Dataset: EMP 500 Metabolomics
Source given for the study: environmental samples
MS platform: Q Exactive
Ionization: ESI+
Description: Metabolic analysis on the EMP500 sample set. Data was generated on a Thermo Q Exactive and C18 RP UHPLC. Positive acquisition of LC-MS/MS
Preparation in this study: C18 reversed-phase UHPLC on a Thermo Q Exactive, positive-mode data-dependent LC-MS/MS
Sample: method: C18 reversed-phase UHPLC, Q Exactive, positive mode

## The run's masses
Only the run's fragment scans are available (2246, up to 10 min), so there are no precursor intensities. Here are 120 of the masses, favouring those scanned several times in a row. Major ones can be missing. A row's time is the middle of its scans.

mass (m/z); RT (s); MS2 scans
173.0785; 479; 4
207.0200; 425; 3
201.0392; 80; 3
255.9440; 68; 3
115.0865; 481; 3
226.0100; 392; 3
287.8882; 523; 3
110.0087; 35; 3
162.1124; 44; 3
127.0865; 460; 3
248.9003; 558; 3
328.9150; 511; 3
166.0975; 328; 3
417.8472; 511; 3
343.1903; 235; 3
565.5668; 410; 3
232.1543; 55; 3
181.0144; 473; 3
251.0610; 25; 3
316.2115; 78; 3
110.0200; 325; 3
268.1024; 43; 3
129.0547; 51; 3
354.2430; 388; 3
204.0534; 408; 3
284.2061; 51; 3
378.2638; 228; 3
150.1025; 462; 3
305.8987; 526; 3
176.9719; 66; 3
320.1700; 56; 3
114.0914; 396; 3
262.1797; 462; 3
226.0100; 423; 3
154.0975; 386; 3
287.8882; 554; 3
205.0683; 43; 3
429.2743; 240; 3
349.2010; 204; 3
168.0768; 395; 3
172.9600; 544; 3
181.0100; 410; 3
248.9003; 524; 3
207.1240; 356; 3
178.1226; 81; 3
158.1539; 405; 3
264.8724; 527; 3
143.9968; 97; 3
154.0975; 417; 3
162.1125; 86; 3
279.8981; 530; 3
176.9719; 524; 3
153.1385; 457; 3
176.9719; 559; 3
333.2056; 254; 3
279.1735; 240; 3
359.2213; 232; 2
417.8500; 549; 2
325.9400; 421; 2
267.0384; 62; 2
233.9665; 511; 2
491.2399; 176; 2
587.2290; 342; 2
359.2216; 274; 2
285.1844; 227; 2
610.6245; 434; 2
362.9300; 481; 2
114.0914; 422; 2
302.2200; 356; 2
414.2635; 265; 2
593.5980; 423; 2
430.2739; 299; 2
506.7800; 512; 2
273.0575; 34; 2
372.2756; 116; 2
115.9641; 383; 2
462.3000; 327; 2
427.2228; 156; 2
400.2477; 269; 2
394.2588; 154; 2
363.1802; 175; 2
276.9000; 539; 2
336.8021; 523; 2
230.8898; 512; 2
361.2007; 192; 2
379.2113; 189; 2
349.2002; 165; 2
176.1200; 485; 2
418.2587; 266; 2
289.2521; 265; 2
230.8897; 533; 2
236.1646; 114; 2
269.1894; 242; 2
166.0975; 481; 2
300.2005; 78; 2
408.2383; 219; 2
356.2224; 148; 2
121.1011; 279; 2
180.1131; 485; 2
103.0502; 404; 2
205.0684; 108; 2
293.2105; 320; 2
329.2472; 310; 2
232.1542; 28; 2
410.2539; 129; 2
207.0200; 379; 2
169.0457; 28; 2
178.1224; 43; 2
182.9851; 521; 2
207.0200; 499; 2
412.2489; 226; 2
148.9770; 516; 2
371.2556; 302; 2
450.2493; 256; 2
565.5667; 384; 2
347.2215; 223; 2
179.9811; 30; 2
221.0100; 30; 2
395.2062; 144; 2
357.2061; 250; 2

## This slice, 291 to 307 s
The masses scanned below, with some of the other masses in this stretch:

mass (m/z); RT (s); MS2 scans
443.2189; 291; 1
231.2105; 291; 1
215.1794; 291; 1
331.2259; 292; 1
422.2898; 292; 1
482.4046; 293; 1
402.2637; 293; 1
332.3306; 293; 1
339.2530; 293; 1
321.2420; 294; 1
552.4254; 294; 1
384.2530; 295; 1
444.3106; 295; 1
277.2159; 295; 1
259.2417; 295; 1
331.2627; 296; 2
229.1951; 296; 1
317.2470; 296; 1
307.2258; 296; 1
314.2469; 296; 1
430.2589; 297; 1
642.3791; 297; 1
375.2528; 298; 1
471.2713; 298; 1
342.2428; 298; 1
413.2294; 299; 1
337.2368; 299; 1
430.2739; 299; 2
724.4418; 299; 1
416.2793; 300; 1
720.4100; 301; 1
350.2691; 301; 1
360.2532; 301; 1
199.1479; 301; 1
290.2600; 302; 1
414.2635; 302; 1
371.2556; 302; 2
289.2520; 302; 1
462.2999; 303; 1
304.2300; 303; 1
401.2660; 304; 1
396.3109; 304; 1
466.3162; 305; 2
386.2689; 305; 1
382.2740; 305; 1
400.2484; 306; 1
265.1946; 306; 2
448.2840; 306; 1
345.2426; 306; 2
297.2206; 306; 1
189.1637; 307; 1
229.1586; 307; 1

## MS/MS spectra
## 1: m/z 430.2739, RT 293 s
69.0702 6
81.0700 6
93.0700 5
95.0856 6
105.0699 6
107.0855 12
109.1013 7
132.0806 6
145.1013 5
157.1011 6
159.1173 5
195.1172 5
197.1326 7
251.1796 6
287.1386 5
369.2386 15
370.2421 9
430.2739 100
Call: Small ions: 159.1173 C12H15+, 157.1011 C12H13+, 132.0806 C9H10N+, 109.1013 C8H13+, 107.0855 C8H11+, 105.0699 C8H9+, 95.0856 C7H11+, 93.0700 C7H9+, 81.0700 C6H9+, 69.0702 C5H9+.

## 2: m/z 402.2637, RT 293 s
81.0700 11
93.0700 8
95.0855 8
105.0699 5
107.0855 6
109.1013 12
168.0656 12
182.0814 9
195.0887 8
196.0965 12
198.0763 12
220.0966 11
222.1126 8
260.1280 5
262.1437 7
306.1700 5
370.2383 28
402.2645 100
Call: Likely formula C24H35NO4 ([M+H]+, ion C24H36NO4+).
Peak formulas, by exact mass: 81.0700 C6H9+; 93.0700 C7H9+; 95.0855 C7H11+; 105.0699 C8H9+; 107.0855 C8H11+; 109.1013 C8H13+; 168.0656 C8H10NO3+; 182.0814 C9H12NO3+; 195.0887 C10H13NO3+•; 196.0965 C10H14NO3+; 198.0763 C9H12NO4+; 220.0966 C12H14NO3+; 222.1126 C12H16NO3+; 260.1280 C15H18NO3+; 262.1437 C15H20NO3+; 306.1700 C17H24NO4+ (loss of C7H12); 370.2383 C23H32NO3+ (loss of CH4O); 402.2645 C24H36NO4+ (precursor)
Chance of each structure for C24H35NO4 [M+H]+: 0.24 CC=C(C)C(O)C(C)C=C(C)C=CCC(C)=CCc1cc(=O)c(OC)c(OC)[nH]1; 0.07 CC=C(C)C(OC)C(C)C=C(C)C=CCC(C)=CCc1cc(O)c(O)c(OC)n1 (in silico); 0.05 11-Demethylpiericidin A, CC=CC(O)C(C)C=C(C)C=CCC(C)=CCc1nc(OC)c(OC)c(O)c1C; 0.64 not listed

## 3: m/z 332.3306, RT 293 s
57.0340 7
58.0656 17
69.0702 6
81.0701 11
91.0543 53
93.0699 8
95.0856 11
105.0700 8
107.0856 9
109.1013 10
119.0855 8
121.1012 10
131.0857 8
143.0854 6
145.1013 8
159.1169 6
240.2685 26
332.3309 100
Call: Likely Benzyl-dimethyl-tetradecylammonium, CCCCCCCCCCCCCC[N+](C)(C)Cc1ccccc1 or a close isomer (C23H42N, [M]+).
Peak formulas, by exact mass: 58.0656 C3H8N+; 69.0702 C5H9+; 81.0701 C6H9+; 91.0543 C7H7+; 93.0699 C7H9+; 95.0856 C7H11+; 105.0700 C8H9+; 107.0856 C8H11+; 109.1013 C8H13+; 119.0855 C9H11+; 121.1012 C9H13+; 159.1169 C12H15+; 240.2685 C16H34N+ (loss of C7H8); 332.3309 C23H42N+ (precursor)

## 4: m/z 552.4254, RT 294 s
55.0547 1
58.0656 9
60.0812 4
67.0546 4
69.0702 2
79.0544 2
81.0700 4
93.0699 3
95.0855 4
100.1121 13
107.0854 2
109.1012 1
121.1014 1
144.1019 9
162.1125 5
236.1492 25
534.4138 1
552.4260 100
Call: Lipid: LDGTS 22:3 (C32H57NO6, [M+H]+). Double-bond position and branching are not determined.
Peak formulas, by exact mass: 55.0547 C4H7+; 58.0656 C3H8N+; 67.0546 C5H7+; 69.0702 C5H9+; 79.0544 C6H7+; 81.0700 C6H9+; 93.0699 C7H9+; 95.0855 C7H11+; 100.1121 C6H14N+; 107.0854 C8H11+; 109.1012 C8H13+; 121.1014 C9H13+; 144.1019 C7H14NO2+; 162.1125 C7H16NO3+; 236.1492 C10H22NO5+; 534.4138 C32H56NO5+ (loss of H2O); 552.4260 C32H58NO6+ (precursor)

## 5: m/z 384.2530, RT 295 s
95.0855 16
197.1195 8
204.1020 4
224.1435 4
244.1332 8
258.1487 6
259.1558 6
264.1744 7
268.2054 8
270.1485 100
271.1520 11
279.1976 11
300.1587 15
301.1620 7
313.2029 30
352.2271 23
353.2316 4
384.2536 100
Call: Best ion formula, uncertain: C24H34NO3+.
Peak formulas, by exact mass: 95.0855 C7H11+; 224.1435 C16H18N+; 244.1332 C15H18NO2+; 258.1487 C16H20NO2+; 264.1744 C19H22N+; 268.2054 C19H26N+; 270.1485 C17H20NO2+; 279.1976 C20H25N+•; 300.1587 C18H22NO3+ (loss of C6H12); 313.2029 C20H27NO2+•; 352.2271 C23H30NO2+ (loss of CH4O); 384.2536 C24H34NO3+ (precursor)

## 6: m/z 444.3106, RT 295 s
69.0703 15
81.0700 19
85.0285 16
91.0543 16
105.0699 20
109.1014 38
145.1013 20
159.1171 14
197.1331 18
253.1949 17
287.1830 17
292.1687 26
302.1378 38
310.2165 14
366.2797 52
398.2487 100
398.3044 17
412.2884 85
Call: The ion is C27H42NO4+. Class: Carboxylic acids and derivatives. This scan alone may not settle the call.
Peak formulas, by exact mass: 69.0703 C5H9+; 81.0700 C6H9+; 85.0285 C4H5O2+; 91.0543 C7H7+; 105.0699 C8H9+; 109.1014 C8H13+; 159.1171 C12H15+; 197.1331 C15H17+; 253.1949 C19H25+; 302.1378 C17H20NO4+; 310.2165 C21H28NO+; 366.2797 C25H36NO+ (loss of C2H6O3); 398.3044 C26H40NO2+ (loss of CH2O2)

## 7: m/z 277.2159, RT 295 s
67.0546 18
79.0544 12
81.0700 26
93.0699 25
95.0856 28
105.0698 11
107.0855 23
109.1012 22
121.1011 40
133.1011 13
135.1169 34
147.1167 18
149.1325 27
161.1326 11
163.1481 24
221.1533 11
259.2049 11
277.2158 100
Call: The ion is C18H29O2+. Class: Fatty Acyls.
Peak formulas, by exact mass: 67.0546 C5H7+; 79.0544 C6H7+; 81.0700 C6H9+; 93.0699 C7H9+; 95.0856 C7H11+; 105.0698 C8H9+; 107.0855 C8H11+; 109.1012 C8H13+; 121.1011 C9H13+; 133.1011 C10H13+; 135.1169 C10H15+; 147.1167 C11H15+; 149.1325 C11H17+; 161.1326 C12H17+; 163.1481 C12H19+; 221.1533 C14H21O2+ (loss of C4H8); 259.2049 C18H27O+ (loss of H2O); 277.2158 C18H29O2+ (precursor)

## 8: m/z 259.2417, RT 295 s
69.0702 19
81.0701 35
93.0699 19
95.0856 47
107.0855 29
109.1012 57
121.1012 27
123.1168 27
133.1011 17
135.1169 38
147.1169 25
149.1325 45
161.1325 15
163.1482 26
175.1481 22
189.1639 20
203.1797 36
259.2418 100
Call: The ion is C19H31+.
Peak formulas, by exact mass: 69.0702 C5H9+; 81.0701 C6H9+; 93.0699 C7H9+; 95.0856 C7H11+; 107.0855 C8H11+; 109.1012 C8H13+; 121.1012 C9H13+; 123.1168 C9H15+; 133.1011 C10H13+; 135.1169 C10H15+; 147.1169 C11H15+; 149.1325 C11H17+; 161.1325 C12H17+ (loss of C7H14); 163.1482 C12H19+ (loss of C7H12); 175.1481 C13H19+ (loss of C6H12); 189.1639 C14H21+ (loss of C5H10); 203.1797 C15H23+ (loss of C4H8); 259.2418 C19H31+ (precursor)

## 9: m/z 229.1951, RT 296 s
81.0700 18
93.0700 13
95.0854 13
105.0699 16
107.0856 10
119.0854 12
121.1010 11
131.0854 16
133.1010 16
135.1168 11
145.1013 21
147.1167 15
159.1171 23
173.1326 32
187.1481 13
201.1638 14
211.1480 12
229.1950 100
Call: The ion is C17H25+.
Peak formulas, by exact mass: 81.0700 C6H9+; 93.0700 C7H9+; 95.0854 C7H11+; 105.0699 C8H9+; 107.0856 C8H11+; 119.0854 C9H11+; 121.1010 C9H13+; 133.1010 C10H13+ (loss of C7H12); 135.1168 C10H15+ (loss of C7H10); 147.1167 C11H15+ (loss of C6H10); 159.1171 C12H15+ (loss of C5H10); 173.1326 C13H17+ (loss of C4H8); 187.1481 C14H19+ (loss of C3H6); 201.1638 C15H21+ (loss of C2H4); 229.1950 C17H25+ (precursor)

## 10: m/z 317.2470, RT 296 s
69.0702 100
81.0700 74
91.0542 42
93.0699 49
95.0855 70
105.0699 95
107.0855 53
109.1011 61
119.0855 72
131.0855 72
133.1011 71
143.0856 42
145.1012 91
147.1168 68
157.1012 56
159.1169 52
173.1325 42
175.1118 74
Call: The ion is C21H33O2+.
Peak formulas, by exact mass: 69.0702 C5H9+; 81.0700 C6H9+; 91.0542 C7H7+; 93.0699 C7H9+; 95.0855 C7H11+; 105.0699 C8H9+; 107.0855 C8H11+; 109.1011 C8H13+; 119.0855 C9H11+; 133.1011 C10H13+; 143.0856 C11H11+; 147.1168 C11H15+; 157.1012 C12H13+; 159.1169 C12H15+; 173.1325 C13H17+; 175.1118 C12H15O+

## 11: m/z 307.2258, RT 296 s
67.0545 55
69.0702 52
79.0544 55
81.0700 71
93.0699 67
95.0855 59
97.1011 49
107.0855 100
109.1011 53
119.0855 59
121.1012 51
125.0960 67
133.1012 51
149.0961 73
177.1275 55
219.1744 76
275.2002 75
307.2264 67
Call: The ion is C19H31O3+.
Peak formulas, by exact mass: 67.0545 C5H7+; 69.0702 C5H9+; 79.0544 C6H7+; 81.0700 C6H9+; 93.0699 C7H9+; 95.0855 C7H11+; 97.1011 C7H13+; 107.0855 C8H11+; 109.1011 C8H13+; 119.0855 C9H11+; 121.1012 C9H13+; 125.0960 C8H13O+; 133.1012 C10H13+; 149.0961 C10H13O+; 177.1275 C12H17O+; 219.1744 C15H23O+ (loss of C4H8O2); 275.2002 C18H27O2+ (loss of CH4O); 307.2264 C19H31O3+ (precursor)

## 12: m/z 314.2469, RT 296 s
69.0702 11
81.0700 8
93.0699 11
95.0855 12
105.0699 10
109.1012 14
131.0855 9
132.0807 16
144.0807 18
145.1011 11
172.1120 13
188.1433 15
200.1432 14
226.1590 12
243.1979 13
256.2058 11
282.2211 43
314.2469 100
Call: Best ion formula, uncertain: C21H32NO+.
Peak formulas, by exact mass: 69.0702 C5H9+; 81.0700 C6H9+; 93.0699 C7H9+; 95.0855 C7H11+; 105.0699 C8H9+; 109.1012 C8H13+; 132.0807 C9H10N+; 144.0807 C10H10N+; 172.1120 C12H14N+; 188.1433 C13H18N+; 200.1432 C14H18N+; 226.1590 C16H20N+ (loss of C5H12O); 243.1979 C17H25N+•; 256.2058 C18H26N+ (loss of C3H6O); 282.2211 C20H28N+ (loss of CH4O); 314.2469 C21H32NO+ (precursor)

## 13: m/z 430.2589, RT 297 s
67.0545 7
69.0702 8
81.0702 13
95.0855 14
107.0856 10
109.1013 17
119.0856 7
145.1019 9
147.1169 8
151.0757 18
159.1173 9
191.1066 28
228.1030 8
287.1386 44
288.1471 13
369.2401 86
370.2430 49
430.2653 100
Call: Small ions: 159.1173 C12H15+, 151.0757 C9H11O2+, 147.1169 C11H15+, 119.0856 C9H11+, 109.1013 C8H13+, 107.0856 C8H11+, 95.0855 C7H11+, 81.0702 C6H9+, 69.0702 C5H9+, 67.0545 C5H7+.

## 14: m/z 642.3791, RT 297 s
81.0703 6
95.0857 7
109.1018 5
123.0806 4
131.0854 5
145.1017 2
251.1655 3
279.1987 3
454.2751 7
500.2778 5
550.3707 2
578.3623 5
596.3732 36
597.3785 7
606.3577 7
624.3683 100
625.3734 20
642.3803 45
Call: Likely formula C40H51NO6 ([M+H]+, ion C40H52NO6+).
Peak formulas, by exact mass: 81.0703 C6H9+; 95.0857 C7H11+; 109.1018 C8H13+; 123.0806 C8H11O+; 454.2751 C31H36NO2+; 500.2778 C32H38NO4+; 578.3623 C39H48NO3+ (loss of CH2O2 + H2O); 596.3732 C39H50NO4+ (loss of CH2O2); 606.3577 C40H48NO4+ (loss of 2 H2O); 624.3683 C40H50NO5+ (loss of H2O); 642.3803 C40H52NO6+ (precursor)

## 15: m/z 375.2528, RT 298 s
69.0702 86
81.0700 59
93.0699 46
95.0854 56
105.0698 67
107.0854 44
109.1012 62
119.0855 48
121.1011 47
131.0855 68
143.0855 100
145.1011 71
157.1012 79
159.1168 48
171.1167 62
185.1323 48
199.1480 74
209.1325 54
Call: Likely formula C23H34O4 ([M+H]+, ion C23H35O4+).
Peak formulas, by exact mass: 69.0702 C5H9+; 81.0700 C6H9+; 93.0699 C7H9+; 95.0854 C7H11+; 105.0698 C8H9+; 107.0854 C8H11+; 109.1012 C8H13+; 119.0855 C9H11+; 121.1011 C9H13+; 143.0855 C11H11+; 157.1012 C12H13+; 159.1168 C12H15+; 171.1167 C13H15+; 185.1323 C14H17+; 199.1480 C15H19+

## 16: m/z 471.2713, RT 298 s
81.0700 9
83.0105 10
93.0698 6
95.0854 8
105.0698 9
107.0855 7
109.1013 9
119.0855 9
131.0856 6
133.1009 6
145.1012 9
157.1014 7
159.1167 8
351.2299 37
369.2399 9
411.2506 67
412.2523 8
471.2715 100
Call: Likely formula C26H40O6 ([M+Na]+, ion C26H40NaO6+).
Peak formulas, by exact mass: 81.0700 C6H9+; 83.0105 C2H4NaO2+; 93.0698 C7H9+; 95.0854 C7H11+; 105.0698 C8H9+; 107.0855 C8H11+; 109.1013 C8H13+; 119.0855 C9H11+; 133.1009 C10H13+; 157.1014 C12H13+; 159.1167 C12H15+; 351.2299 C22H32NaO2+; 369.2399 C22H34NaO3+; 411.2506 C24H36NaO4+ (loss of C2H4O2); 471.2715 C26H40NaO6+ (precursor)

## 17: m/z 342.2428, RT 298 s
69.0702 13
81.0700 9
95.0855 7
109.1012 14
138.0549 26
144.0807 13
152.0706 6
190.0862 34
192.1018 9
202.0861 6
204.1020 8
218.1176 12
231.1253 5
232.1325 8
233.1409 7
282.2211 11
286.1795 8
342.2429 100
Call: Best ion formula, uncertain: C22H32NO2+.
Peak formulas, by exact mass: 69.0702 C5H9+; 81.0700 C6H9+; 95.0855 C7H11+; 109.1012 C8H13+; 138.0549 C7H8NO2+; 144.0807 C10H10N+; 152.0706 C8H10NO2+; 190.0862 C11H12NO2+; 192.1018 C11H14NO2+; 202.0861 C12H12NO2+; 204.1020 C12H14NO2+; 218.1176 C13H16NO2+; 231.1253 C14H17NO2+•; 232.1325 C14H18NO2+; 233.1409 C14H19NO2+•; 282.2211 C20H28N+ (loss of C2H4O2); 286.1795 C18H24NO2+ (loss of C4H8); 342.2429 C22H32NO2+ (precursor)

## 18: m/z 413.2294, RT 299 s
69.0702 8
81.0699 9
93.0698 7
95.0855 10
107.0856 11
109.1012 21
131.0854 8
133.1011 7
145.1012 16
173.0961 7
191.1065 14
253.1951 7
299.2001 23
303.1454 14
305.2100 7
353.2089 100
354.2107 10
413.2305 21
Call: Likely formula C23H34O5 ([M+Na]+, ion C23H34NaO5+).
Peak formulas, by exact mass: 69.0702 C5H9+; 81.0699 C6H9+; 93.0698 C7H9+; 95.0855 C7H11+; 107.0856 C8H11+; 109.1012 C8H13+; 133.1011 C10H13+; 173.0961 C12H13O+; 191.1065 C12H15O2+; 253.1951 C19H25+; 299.2001 C20H27O2+; 353.2089 C21H30NaO3+ (loss of C2H4O2); 413.2305 C23H34NaO5+ (precursor)
Chance of each structure for C23H34O5 [M+Na]+: 0.16 C=CC(=C)CCC1(C)C(C)CCC23C(=CC(O)CC12)C(OC)OC3OC(C)=O; 0.11 COC12CC3C(CC(OC(C)=O)C4C(C)(C)CCCC34C)C(C)C1=CC(=O)O2; 0.03 COC1OC(=O)C2=C1C(C(C)CCC=C(C)C)C(OC(C)=O)CC(C)C1CC21 (in silico); 0.70 not listed

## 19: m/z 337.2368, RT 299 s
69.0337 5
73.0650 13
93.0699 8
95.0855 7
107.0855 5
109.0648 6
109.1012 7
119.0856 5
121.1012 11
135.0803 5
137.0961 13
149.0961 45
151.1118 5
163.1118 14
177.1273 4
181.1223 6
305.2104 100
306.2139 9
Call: Likely formula C20H32O4 ([M+H]+, ion C20H33O4+).
Peak formulas, by exact mass: 69.0337 C4H5O+; 73.0650 C4H9O+; 93.0699 C7H9+; 95.0855 C7H11+; 107.0855 C8H11+; 109.0648 C7H9O+; 109.1012 C8H13+; 119.0856 C9H11+; 121.1012 C9H13+; 135.0803 C9H11O+; 137.0961 C9H13O+; 149.0961 C10H13O+; 151.1118 C10H15O+; 163.1118 C11H15O+; 177.1273 C12H17O+; 181.1223 C11H17O2+; 305.2104 C19H29O3+ (loss of CH4O)

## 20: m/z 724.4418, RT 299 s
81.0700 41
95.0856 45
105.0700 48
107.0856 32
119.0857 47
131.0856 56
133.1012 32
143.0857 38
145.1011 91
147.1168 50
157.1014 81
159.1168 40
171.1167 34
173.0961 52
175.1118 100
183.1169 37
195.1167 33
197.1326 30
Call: Small ions: 171.1167 C13H15+, 159.1168 C12H15+, 157.1014 C12H13+, 147.1168 C11H15+, 143.0857 C11H11+, 133.1012 C10H13+, 119.0857 C9H11+, 107.0856 C8H11+, 105.0700 C8H9+, 95.0856 C7H11+, 81.0700 C6H9+. Ranked ion formulas (unconfirmed): C42H62NO9+, score 0.33.

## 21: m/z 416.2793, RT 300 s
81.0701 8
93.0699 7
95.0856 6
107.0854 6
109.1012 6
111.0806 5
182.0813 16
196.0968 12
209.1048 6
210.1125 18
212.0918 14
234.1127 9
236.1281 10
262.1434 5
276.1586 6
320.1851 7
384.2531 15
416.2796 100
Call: Best ion formula, uncertain: C25H38NO4+.
Peak formulas, by exact mass: 81.0701 C6H9+; 93.0699 C7H9+; 95.0856 C7H11+; 107.0854 C8H11+; 109.1012 C8H13+; 111.0806 C7H11O+; 182.0813 C9H12NO3+; 196.0968 C10H14NO3+; 209.1048 C11H15NO3+•; 210.1125 C11H16NO3+; 212.0918 C10H14NO4+; 234.1127 C13H16NO3+; 236.1281 C13H18NO3+; 262.1434 C15H20NO3+; 276.1586 C16H22NO3+; 320.1851 C18H26NO4+ (loss of C7H12); 384.2531 C24H34NO3+ (loss of CH4O); 416.2796 C25H38NO4+ (precursor)

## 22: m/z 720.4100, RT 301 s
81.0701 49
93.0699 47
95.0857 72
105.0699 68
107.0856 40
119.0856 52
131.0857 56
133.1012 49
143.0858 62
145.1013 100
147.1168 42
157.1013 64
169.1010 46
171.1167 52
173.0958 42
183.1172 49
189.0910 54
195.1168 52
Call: Small ions: 171.1167 C13H15+, 169.1010 C13H13+, 157.1013 C12H13+, 147.1168 C11H15+, 143.0858 C11H11+, 133.1012 C10H13+, 119.0856 C9H11+, 107.0856 C8H11+, 105.0699 C8H9+, 95.0857 C7H11+, 93.0699 C7H9+, 81.0701 C6H9+. Ranked ion formulas (unconfirmed): C42H58NO9+, score 0.34.

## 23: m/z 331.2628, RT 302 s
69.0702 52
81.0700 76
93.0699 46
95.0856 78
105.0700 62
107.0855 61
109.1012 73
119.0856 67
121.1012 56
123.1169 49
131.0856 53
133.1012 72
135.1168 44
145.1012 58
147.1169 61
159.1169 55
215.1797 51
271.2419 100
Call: A weak lead: FA 22:4;O, C22H36O3, [M+H-H2O]+.
Peak formulas, by exact mass: 69.0702 C5H9+; 81.0700 C6H9+; 93.0699 C7H9+; 95.0856 C7H11+; 105.0700 C8H9+; 107.0855 C8H11+; 109.1012 C8H13+; 119.0856 C9H11+; 121.1012 C9H13+; 123.1169 C9H15+; 133.1012 C10H13+; 135.1168 C10H15+; 147.1169 C11H15+; 159.1169 C12H15+; 215.1797 C16H23+; 271.2419 C20H31+ (loss of C2H4O2)

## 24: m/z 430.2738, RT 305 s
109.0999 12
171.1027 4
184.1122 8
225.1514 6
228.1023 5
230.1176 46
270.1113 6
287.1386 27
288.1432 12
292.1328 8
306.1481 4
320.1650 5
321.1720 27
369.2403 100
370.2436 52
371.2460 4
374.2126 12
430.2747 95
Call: Best ion formula, uncertain: C29H36NO2+. Another ion of the same compound would help confirm this.

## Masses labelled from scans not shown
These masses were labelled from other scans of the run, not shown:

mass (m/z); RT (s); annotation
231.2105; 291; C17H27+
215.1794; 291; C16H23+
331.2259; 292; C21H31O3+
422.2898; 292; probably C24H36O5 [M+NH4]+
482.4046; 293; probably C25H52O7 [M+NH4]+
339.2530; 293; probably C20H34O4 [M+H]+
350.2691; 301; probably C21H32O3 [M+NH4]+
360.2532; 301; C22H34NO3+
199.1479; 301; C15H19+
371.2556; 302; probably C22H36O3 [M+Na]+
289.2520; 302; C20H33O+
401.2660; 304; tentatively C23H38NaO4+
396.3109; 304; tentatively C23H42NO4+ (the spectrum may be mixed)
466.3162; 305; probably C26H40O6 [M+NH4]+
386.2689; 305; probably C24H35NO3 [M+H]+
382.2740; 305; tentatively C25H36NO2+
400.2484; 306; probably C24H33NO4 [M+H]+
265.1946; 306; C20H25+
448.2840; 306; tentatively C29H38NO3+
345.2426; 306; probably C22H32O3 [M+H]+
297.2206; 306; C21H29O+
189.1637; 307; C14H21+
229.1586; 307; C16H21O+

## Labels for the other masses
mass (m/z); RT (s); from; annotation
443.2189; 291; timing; probably [M+K]+ of the molecule that gives 422.2898 (C24H36O5)
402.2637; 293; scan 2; probably C24H35NO4 [M+H]+
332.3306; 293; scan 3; likely Benzyl-dimethyl-tetradecylammonium or an isomer, C23H42N [M]+, usually a lab contaminant
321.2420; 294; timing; probably [M+H-H2O]+ of the molecule that gives 339.2530 (C20H34O4)
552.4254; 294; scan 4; LDGTS 22:3, C32H57NO6 [M+H]+
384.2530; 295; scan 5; tentatively C24H34NO3+
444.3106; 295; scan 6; probably C27H42NO4+
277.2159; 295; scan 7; C18H29O2+
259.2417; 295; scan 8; C19H31+
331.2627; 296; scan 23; tentatively FA 22:4;O, C22H36O3 [M+H-H2O]+
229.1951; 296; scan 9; C17H25+
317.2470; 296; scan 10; C21H33O2+
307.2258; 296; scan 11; C19H31O3+
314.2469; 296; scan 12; tentatively C21H32NO+
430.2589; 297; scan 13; unassigned
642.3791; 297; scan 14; probably C40H51NO6 [M+H]+
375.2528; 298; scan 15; probably C23H34O4 [M+H]+
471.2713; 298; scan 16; probably C26H40O6 [M+Na]+
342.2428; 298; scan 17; tentatively C22H32NO2+
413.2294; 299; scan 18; probably C23H34O5 [M+Na]+
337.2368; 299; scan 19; probably C20H32O4 [M+H]+
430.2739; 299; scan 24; tentatively C29H36NO2+
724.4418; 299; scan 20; unassigned
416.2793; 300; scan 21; tentatively C25H38NO4+
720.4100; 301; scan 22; unassigned
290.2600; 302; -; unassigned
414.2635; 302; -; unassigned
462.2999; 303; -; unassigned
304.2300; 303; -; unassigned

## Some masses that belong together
- At 292 s, 2 masses probably come from one molecule, C24H36O5: 422.2898 [M+NH4]+ and 443.2189 [M+K]+.
- At 293 s, 2 masses probably come from one molecule, C20H34O4: 339.2530 [M+H]+ and 321.2420 [M+H-H2O]+.